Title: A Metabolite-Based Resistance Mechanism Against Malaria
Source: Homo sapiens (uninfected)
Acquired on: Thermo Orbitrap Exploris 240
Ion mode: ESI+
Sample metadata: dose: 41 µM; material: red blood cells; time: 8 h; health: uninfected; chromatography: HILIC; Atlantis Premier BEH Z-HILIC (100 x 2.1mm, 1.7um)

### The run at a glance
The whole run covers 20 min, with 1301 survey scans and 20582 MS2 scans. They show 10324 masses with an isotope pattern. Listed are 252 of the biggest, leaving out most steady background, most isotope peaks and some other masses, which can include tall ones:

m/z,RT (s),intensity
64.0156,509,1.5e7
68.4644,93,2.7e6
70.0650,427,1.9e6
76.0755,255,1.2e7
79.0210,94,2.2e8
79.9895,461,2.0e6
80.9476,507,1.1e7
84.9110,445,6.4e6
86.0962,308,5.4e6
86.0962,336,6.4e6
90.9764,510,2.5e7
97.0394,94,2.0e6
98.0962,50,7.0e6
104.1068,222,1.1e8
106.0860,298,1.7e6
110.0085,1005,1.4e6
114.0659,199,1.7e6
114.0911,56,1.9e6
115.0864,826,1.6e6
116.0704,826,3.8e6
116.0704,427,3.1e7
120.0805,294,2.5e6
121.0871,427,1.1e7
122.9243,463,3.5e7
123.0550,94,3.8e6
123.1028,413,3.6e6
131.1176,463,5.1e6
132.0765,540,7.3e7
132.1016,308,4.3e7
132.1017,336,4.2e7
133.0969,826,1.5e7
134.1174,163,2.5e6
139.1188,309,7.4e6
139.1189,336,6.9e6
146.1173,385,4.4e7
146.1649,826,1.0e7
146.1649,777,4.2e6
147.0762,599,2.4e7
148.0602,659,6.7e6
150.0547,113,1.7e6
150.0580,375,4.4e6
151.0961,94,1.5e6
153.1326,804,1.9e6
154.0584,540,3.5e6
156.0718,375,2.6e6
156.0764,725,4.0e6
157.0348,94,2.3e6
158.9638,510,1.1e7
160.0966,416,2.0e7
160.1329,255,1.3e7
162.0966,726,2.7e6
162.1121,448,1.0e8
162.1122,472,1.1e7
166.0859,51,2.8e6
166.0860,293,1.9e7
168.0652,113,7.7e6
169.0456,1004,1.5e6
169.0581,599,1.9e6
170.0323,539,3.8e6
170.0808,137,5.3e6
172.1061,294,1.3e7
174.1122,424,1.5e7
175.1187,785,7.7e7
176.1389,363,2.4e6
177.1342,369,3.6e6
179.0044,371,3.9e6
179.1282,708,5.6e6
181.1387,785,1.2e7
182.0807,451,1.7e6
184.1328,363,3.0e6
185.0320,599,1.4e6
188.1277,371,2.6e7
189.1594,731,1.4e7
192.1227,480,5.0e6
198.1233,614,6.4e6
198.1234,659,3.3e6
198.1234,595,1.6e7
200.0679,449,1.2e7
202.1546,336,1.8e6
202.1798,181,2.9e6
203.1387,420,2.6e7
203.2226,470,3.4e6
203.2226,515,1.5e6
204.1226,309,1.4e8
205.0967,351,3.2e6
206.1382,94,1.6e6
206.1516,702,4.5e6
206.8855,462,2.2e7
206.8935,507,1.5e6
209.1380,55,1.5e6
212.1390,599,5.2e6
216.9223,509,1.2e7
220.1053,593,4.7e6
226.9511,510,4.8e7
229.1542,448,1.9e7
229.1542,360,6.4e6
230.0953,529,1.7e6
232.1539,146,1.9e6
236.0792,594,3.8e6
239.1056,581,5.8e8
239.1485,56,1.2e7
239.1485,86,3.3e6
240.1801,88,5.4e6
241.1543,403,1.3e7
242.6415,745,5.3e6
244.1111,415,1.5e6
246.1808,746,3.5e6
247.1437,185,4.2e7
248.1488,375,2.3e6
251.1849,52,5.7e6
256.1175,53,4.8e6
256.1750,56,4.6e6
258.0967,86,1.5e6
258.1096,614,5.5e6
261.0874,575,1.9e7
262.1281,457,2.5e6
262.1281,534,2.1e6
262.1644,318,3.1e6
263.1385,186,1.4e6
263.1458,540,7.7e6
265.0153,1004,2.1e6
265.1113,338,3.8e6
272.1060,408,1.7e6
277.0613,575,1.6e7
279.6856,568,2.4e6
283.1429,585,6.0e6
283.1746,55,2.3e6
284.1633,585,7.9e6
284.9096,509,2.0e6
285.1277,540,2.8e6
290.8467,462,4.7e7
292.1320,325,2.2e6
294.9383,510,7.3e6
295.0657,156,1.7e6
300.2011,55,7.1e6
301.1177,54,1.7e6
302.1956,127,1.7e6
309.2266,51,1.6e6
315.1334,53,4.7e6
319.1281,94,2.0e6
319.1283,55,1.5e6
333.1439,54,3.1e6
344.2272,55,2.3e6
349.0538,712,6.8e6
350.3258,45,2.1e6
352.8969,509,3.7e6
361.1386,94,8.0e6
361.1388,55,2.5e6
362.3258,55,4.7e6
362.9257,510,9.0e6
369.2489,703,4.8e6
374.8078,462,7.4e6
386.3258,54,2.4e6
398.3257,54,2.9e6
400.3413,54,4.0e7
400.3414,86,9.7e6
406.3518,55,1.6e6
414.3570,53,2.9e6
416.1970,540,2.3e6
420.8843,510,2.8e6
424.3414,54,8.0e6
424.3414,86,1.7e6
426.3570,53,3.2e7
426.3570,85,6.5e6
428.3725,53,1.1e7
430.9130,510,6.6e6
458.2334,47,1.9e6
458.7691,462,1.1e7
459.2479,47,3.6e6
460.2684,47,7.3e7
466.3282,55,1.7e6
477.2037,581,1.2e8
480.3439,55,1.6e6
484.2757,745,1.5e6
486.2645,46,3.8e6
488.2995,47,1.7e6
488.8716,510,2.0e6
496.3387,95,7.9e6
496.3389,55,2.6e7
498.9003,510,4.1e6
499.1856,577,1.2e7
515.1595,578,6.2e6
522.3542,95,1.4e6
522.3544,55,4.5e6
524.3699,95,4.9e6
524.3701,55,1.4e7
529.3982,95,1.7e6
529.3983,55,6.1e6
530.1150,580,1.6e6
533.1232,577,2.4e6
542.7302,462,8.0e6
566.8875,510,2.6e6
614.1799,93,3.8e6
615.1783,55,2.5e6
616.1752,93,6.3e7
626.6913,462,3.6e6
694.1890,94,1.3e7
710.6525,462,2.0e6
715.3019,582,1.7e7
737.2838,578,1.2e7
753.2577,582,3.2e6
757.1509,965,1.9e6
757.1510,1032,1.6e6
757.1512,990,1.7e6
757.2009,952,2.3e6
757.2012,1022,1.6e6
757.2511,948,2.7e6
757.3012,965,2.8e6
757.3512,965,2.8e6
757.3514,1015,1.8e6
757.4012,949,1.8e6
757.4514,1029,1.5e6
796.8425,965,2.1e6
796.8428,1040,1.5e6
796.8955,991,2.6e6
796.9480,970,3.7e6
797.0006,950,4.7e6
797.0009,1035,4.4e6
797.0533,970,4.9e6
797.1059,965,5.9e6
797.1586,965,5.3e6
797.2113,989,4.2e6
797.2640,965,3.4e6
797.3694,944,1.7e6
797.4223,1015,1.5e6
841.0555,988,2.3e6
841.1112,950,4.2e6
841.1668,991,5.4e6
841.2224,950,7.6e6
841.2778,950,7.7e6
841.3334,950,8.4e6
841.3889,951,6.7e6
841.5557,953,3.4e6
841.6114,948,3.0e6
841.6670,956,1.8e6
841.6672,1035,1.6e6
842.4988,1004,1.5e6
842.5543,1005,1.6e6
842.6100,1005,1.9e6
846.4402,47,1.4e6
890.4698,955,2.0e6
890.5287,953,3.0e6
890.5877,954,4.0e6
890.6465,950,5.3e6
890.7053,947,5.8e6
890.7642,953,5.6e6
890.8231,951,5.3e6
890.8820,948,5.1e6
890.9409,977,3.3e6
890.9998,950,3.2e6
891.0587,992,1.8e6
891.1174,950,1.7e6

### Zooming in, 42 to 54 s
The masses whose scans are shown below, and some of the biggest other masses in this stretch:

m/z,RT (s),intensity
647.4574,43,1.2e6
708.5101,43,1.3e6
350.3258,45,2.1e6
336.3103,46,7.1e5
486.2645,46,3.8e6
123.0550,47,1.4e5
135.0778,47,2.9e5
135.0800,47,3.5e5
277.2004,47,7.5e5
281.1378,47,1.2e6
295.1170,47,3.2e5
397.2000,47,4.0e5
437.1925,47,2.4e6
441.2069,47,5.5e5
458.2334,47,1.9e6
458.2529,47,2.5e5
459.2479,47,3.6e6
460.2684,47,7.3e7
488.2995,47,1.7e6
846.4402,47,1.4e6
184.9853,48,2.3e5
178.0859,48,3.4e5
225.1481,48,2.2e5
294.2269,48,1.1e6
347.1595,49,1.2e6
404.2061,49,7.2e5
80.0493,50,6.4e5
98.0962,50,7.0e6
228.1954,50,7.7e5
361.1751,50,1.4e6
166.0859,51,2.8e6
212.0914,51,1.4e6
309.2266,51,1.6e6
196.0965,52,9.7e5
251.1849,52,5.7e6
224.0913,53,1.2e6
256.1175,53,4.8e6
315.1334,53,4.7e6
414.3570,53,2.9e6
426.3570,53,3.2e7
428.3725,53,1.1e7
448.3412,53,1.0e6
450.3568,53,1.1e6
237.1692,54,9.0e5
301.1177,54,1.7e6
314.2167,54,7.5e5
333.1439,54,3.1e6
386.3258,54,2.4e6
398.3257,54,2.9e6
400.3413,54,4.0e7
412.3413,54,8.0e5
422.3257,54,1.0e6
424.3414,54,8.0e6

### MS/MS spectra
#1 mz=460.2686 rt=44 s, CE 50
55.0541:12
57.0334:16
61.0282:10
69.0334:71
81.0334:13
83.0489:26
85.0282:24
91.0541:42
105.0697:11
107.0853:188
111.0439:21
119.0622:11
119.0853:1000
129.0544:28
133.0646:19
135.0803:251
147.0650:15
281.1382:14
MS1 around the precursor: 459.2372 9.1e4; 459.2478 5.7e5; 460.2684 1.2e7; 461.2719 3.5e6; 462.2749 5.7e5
Best ion formula, uncertain: C26H38NO6+. A better scan would help confirm this. Estimated probability 0.70.
Peaks: m/z 135.0803 C9H11O+; m/z 119.0853 C9H11+; m/z 107.0853 C8H11+; m/z 91.0541 C7H7+; m/z 69.0334 C4H5O+

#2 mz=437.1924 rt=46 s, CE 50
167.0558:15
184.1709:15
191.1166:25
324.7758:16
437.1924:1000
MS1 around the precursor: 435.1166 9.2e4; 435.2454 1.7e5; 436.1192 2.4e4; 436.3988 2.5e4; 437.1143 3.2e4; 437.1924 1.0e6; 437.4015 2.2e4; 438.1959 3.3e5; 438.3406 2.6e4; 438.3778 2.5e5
Best ion formula, uncertain: C24H30NaO6+. This ion alone may not settle the call.

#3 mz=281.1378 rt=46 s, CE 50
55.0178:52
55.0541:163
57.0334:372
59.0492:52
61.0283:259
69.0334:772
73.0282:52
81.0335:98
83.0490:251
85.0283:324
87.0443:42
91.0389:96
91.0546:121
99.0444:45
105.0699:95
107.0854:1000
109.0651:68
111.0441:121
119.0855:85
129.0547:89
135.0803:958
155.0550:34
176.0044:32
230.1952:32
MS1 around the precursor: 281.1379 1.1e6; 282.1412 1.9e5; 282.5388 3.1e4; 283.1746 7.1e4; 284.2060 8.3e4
The ion is C15H21O5+. Estimated probability 1.00.
Structure candidates for C15H22O6 [M+H-H2O]+, most likely first: Cc1ccc(C2OC(CO)C(O)C(C(O)CO)O2)cc1C: 0.27; Cc1ccc(C2OCC(O)C(C(O)C(O)CO)O2)cc1C: 0.09; Cc1ccc(C2OCC(O)C(C(O)C(O)CO)O2)c(C)c1: 0.07; something else: 0.57
Peaks: m/z 135.0803 C9H11O+ (loss of C6H10O4); m/z 129.0547 C6H9O3+ (loss of C9H12O2); m/z 119.0855 C9H11+ (loss of C6H10O5); m/z 111.0441 C6H7O2+ (loss of C9H14O3); m/z 109.0651 C7H9O+ (loss of C8H12O4); m/z 107.0854 C8H11+ (loss of C7H10O5); m/z 105.0699 C8H9+ (loss of C7H12O5); m/z 99.0444 C5H7O2+ (loss of C10H14O3); m/z 91.0546 C7H7+ (loss of C8H14O5); m/z 91.0389 C3H7O3+ (loss of C12H14O2); m/z 87.0443 C4H7O2+ (loss of C11H14O3); m/z 85.0283 C4H5O2+ (loss of C11H16O3); m/z 83.0490 C5H7O+ (loss of C10H14O4); m/z 81.0335 C5H5O+; m/z 73.0282 C3H5O2+; m/z 69.0334 C4H5O+; m/z 61.0283 C2H5O2+; m/z 59.0492 C3H7O+; m/z 57.0334 C3H5O+; m/z 55.0541 C4H7+; m/z 55.0178 C3H3O+

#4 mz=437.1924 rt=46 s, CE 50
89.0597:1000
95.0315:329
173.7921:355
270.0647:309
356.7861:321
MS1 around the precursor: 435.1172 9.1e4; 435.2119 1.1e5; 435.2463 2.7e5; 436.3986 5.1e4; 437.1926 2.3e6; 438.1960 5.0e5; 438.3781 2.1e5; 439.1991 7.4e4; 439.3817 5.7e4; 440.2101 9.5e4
Best ion formula, uncertain: C24H30NaO6+. This ion alone may not settle the call.

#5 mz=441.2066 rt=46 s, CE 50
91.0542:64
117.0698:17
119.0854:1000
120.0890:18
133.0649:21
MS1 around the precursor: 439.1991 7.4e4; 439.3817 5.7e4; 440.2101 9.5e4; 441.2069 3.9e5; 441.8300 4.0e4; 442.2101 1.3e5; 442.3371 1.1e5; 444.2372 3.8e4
Low-mass fragments fit 119.0854 C9H11+, 91.0542 C7H7+.

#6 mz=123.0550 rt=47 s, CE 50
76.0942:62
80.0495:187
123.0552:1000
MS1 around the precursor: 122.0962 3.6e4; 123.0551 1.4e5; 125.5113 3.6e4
Likely formula C6H6N2O ([M+H]+, ion C6H7N2O+). A better scan would help confirm this. Estimated probability 0.78.
Structure candidates for C6H6N2O [M+H]+, most likely first: Nicotinamide, NC(=O)c1cccnc1: 0.39; Isonicotinamide, NC(=O)c1ccncc1: 0.09; 4H-pyrrolo[1,2-e][1,2,5]oxadiazine, C1=NOc2cccn2C1: 0.06; something else: 0.46
Peaks: m/z 123.0552 C6H7N2O+ (precursor); m/z 80.0495 C5H6N+ (loss of HNCO)

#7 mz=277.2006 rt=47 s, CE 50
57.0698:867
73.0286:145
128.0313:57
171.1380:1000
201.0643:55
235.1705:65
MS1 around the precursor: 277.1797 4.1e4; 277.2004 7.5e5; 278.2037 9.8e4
Likely formula C14H28O5 ([M+H]+, ion C14H29O5+). Estimated probability 1.00. Class: Fatty Acyls.
Structure candidates for C14H28O5 [M+H]+, most likely first: 2-[2-(2-hydroxyethoxy)ethoxy]ethyl 2-propylpentanoate, CCCC(CCC)C(=O)OCCOCCOCCO: 0.21; 2-[2-(2-hydroxyethoxy)ethoxy]ethyl 2-ethylhexanoate, CCCCC(CC)C(=O)OCCOCCOCCO: 0.12; something else: 0.67
Peaks: m/z 171.1380 C10H19O2+ (loss of C4H10O3); m/z 73.0286 C3H5O2+; m/z 57.0698 C4H9+

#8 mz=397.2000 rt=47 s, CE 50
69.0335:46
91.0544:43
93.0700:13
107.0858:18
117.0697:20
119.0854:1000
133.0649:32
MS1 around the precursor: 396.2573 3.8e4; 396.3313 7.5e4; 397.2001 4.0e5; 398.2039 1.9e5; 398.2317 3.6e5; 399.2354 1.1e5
The ion is C24H29O5+. Estimated probability 0.96.
Peaks: m/z 119.0854 C9H11+; m/z 91.0544 C7H7+; m/z 69.0335 C4H5O+

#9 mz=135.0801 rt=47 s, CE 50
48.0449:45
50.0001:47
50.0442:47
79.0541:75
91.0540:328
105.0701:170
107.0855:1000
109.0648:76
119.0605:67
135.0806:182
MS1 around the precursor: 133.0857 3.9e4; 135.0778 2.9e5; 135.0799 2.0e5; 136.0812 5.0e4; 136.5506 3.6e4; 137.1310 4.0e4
Appears at about the same time as scan 1, which has this ion among its fragments, so it may be a piece broken off in the ion source. Without that clue: The ion is C9H11O+. Estimated probability 1.00. Class: Benzene and substituted derivatives. May be an in-source fragment.
Peaks: m/z 135.0806 C9H11O+ (precursor); m/z 109.0648 C7H9O+ (loss of C2H2); m/z 107.0855 C8H11+ (loss of CO); m/z 105.0701 C8H9+ (loss of CH2O); m/z 91.0540 C7H7+ (loss of C2H4O); m/z 79.0541 C6H7+ (loss of C3H4O)

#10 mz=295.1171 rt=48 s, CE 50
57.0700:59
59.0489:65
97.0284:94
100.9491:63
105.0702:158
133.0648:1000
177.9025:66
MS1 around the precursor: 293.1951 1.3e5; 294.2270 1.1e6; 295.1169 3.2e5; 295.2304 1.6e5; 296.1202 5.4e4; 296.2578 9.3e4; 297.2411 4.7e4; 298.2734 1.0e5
The ion is C15H19O6+. Estimated probability 1.00.
Peaks: m/z 133.0648 C9H9O+ (loss of C6H10O5); m/z 105.0702 C8H9+ (loss of C7H10O6); m/z 97.0284 C5H5O2+ (loss of C10H14O4); m/z 59.0489 C3H7O+; m/z 57.0700 C4H9+

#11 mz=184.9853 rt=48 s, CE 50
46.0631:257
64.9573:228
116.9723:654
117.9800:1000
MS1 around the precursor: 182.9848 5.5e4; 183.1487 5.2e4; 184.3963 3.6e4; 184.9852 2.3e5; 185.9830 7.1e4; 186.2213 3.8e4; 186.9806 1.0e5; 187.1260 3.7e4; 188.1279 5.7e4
Reads as inorganic or metal-containing ion. Estimated probability 0.65.

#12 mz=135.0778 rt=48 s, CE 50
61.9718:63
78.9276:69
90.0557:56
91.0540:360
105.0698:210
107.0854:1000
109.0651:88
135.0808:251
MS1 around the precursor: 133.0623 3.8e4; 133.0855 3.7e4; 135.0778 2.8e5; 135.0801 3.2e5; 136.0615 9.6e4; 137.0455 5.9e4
Likely formula C9H10O ([M+H]+, ion C9H11O+). Estimated probability 0.83.
Structure candidates for C9H10O [M+H]+, most likely first: Cinnamic alcohol, OCC=Cc1ccccc1: 0.26; 2,4-Dimethylbenzaldehyde, Cc1ccc(C=O)c(C)c1: 0.11; 2-but-1-en-3-yn-2-ylpent-2-enal, C#CC(=C)C(C=O)=CCC: 0.03; something else: 0.60
Peaks: m/z 135.0808 C9H11O+ (precursor); m/z 109.0651 C7H9O+ (loss of C2H2); m/z 107.0854 C8H11+ (loss of CO); m/z 105.0698 C8H9+ (loss of CH2O); m/z 91.0540 C7H7+ (loss of C2H4O)

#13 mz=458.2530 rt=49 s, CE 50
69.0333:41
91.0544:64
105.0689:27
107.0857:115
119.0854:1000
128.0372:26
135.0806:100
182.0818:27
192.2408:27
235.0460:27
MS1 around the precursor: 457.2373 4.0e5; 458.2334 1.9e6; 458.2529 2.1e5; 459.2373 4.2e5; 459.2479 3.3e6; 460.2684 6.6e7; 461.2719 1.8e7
Low-mass fragments fit 135.0806 C9H11O+, 119.0854 C9H11+, 107.0857 C8H11+, 91.0544 C7H7+. The spectrum may be mixed.

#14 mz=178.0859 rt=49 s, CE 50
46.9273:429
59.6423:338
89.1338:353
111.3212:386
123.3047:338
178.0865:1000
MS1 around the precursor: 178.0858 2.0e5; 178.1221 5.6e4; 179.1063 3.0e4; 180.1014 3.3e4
The ion is C10H12NO2+. A better scan would help confirm this. Much of the strong signal is not assigned to this ion.

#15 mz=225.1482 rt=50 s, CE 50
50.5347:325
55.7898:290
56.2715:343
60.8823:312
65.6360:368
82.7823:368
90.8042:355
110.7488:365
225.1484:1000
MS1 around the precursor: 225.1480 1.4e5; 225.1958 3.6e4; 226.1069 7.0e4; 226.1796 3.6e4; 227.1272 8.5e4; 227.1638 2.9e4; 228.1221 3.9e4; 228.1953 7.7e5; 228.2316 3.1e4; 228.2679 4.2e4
Best ion formula, uncertain: C13H21O3+. This ion alone may not settle the call. Much of the strong signal is not assigned to this ion.

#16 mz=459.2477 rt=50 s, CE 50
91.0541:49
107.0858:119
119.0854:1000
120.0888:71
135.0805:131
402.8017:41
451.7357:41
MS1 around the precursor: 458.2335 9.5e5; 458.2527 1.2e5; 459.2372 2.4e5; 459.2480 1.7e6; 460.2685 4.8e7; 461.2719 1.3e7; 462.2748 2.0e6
Candidate ion formulas, none certain: C25H35N2O6+, score 0.60. If right, neutral C25H34N2O6, [M+H]+. Assuming C25H35N2O6+: peaks explained: 135.0805 C9H11O+, 119.0854 C9H11+, 107.0858 C8H11+, 91.0541 C7H7+.

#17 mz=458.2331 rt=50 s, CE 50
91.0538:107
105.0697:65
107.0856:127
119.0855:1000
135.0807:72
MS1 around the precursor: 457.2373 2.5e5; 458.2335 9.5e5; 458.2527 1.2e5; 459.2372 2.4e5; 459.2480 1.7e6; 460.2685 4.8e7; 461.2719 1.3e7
Low-mass fragments fit 135.0807 C9H11O+, 119.0855 C9H11+, 107.0856 C8H11+, 105.0697 C8H9+, 91.0538 C7H7+.

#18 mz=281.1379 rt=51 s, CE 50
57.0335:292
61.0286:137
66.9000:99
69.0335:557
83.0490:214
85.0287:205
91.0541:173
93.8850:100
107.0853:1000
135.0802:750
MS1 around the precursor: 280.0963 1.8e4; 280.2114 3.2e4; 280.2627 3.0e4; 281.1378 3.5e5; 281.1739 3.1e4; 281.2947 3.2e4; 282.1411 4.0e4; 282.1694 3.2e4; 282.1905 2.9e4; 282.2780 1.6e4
The ion is C15H21O5+. Estimated probability 1.00.
Structure candidates for C15H22O6 [M+H-H2O]+, most likely first: Cc1ccc(C2OC(CO)C(O)C(C(O)CO)O2)cc1C: 0.27; Cc1ccc(C2OCC(O)C(C(O)C(O)CO)O2)cc1C: 0.09; Cc1ccc(C2OCC(O)C(C(O)C(O)CO)O2)c(C)c1: 0.07; something else: 0.57
Peaks: m/z 135.0802 C9H11O+ (loss of C6H10O4); m/z 107.0853 C8H11+ (loss of C7H10O5); m/z 91.0541 C7H7+ (loss of C8H14O5); m/z 85.0287 C4H5O2+ (loss of C11H16O3); m/z 83.0490 C5H7O+ (loss of C10H14O4); m/z 69.0335 C4H5O+; m/z 61.0286 C2H5O2+; m/z 57.0335 C3H5O+

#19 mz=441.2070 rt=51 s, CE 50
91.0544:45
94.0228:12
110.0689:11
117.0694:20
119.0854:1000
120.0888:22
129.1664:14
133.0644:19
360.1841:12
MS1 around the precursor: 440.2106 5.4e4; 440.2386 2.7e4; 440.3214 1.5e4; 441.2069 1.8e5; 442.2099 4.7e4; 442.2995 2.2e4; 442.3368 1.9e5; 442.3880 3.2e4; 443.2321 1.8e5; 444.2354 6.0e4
Low-mass fragments fit 119.0854 C9H11+. Candidate ion formulas, none certain: C17H33N2O11+, score 0.48.

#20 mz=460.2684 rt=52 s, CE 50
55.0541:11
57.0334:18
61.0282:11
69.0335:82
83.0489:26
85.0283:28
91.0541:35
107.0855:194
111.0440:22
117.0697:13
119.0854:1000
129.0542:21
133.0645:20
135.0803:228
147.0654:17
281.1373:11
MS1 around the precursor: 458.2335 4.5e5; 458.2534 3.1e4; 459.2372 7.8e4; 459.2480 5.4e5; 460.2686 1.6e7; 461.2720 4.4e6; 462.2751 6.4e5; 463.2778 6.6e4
Best ion formula, uncertain: C26H38NO6+. A better scan would help confirm this. Estimated probability 0.70.
Peaks: m/z 135.0803 C9H11O+; m/z 119.0854 C9H11+; m/z 107.0855 C8H11+; m/z 69.0335 C4H5O+

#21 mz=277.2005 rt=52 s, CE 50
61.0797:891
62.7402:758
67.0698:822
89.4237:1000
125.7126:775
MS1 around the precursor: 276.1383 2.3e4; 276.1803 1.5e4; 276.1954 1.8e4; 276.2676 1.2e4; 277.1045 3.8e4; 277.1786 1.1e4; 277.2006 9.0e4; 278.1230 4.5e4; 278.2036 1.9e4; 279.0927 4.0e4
Best ion formula, uncertain: C14H29O5+. This ion alone may not settle the call. Much of the strong signal is not assigned to this ion.

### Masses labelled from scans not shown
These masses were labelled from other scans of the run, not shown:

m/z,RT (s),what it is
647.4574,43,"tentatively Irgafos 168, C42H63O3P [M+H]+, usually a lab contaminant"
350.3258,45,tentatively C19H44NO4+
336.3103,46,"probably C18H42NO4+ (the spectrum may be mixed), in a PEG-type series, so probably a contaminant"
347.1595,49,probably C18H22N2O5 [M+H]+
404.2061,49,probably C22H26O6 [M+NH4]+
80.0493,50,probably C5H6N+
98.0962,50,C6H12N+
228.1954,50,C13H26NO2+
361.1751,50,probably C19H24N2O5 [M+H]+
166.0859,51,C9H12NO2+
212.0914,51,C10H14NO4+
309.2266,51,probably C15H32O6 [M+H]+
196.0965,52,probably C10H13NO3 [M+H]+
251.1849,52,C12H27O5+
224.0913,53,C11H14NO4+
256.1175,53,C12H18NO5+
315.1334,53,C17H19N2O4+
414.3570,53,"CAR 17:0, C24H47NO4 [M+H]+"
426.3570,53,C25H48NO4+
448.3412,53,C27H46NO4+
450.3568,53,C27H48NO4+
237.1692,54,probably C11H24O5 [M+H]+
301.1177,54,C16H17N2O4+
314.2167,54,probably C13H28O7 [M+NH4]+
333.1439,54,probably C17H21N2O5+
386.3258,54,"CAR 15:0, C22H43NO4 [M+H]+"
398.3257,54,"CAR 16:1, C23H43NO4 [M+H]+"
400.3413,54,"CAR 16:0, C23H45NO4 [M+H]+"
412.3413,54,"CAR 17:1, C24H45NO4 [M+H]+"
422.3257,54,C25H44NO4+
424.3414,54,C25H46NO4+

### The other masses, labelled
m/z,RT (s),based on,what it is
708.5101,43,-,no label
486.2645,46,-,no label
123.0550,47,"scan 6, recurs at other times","probably C6H6N2O [M+H]+ (perhaps background, or a peak's tail)"
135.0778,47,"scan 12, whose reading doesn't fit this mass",no label
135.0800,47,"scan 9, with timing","C9H11O+, probably an in-source fragment of the molecule that gives 460.2684 (tentatively C26H38NO6+)"
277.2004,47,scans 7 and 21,probably C14H28O5 [M+H]+
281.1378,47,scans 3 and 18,C15H21O5+
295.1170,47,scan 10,C15H19O6+
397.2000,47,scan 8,C24H29O5+
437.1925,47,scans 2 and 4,tentatively C24H30NaO6+
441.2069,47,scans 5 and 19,no label
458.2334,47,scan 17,no label
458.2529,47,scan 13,no label
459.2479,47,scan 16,no label
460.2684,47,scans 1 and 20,tentatively C26H38NO6+
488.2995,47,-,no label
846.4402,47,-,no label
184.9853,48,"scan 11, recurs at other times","probably an inorganic or metal-containing ion (perhaps background, or a peak's tail)"
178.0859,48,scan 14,probably C10H12NO2+ (the spectrum may be mixed)
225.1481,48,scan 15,tentatively C13H21O3+ (the spectrum may be mixed)
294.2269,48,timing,probably [M+NH4]+ of the molecule that gives 277.2004 (C14H28O5)
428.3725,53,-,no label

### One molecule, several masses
- At 47 s, 2 masses probably come from one molecule, C14H28O5: 277.2004 [M+H]+ and 294.2269 [M+NH4]+.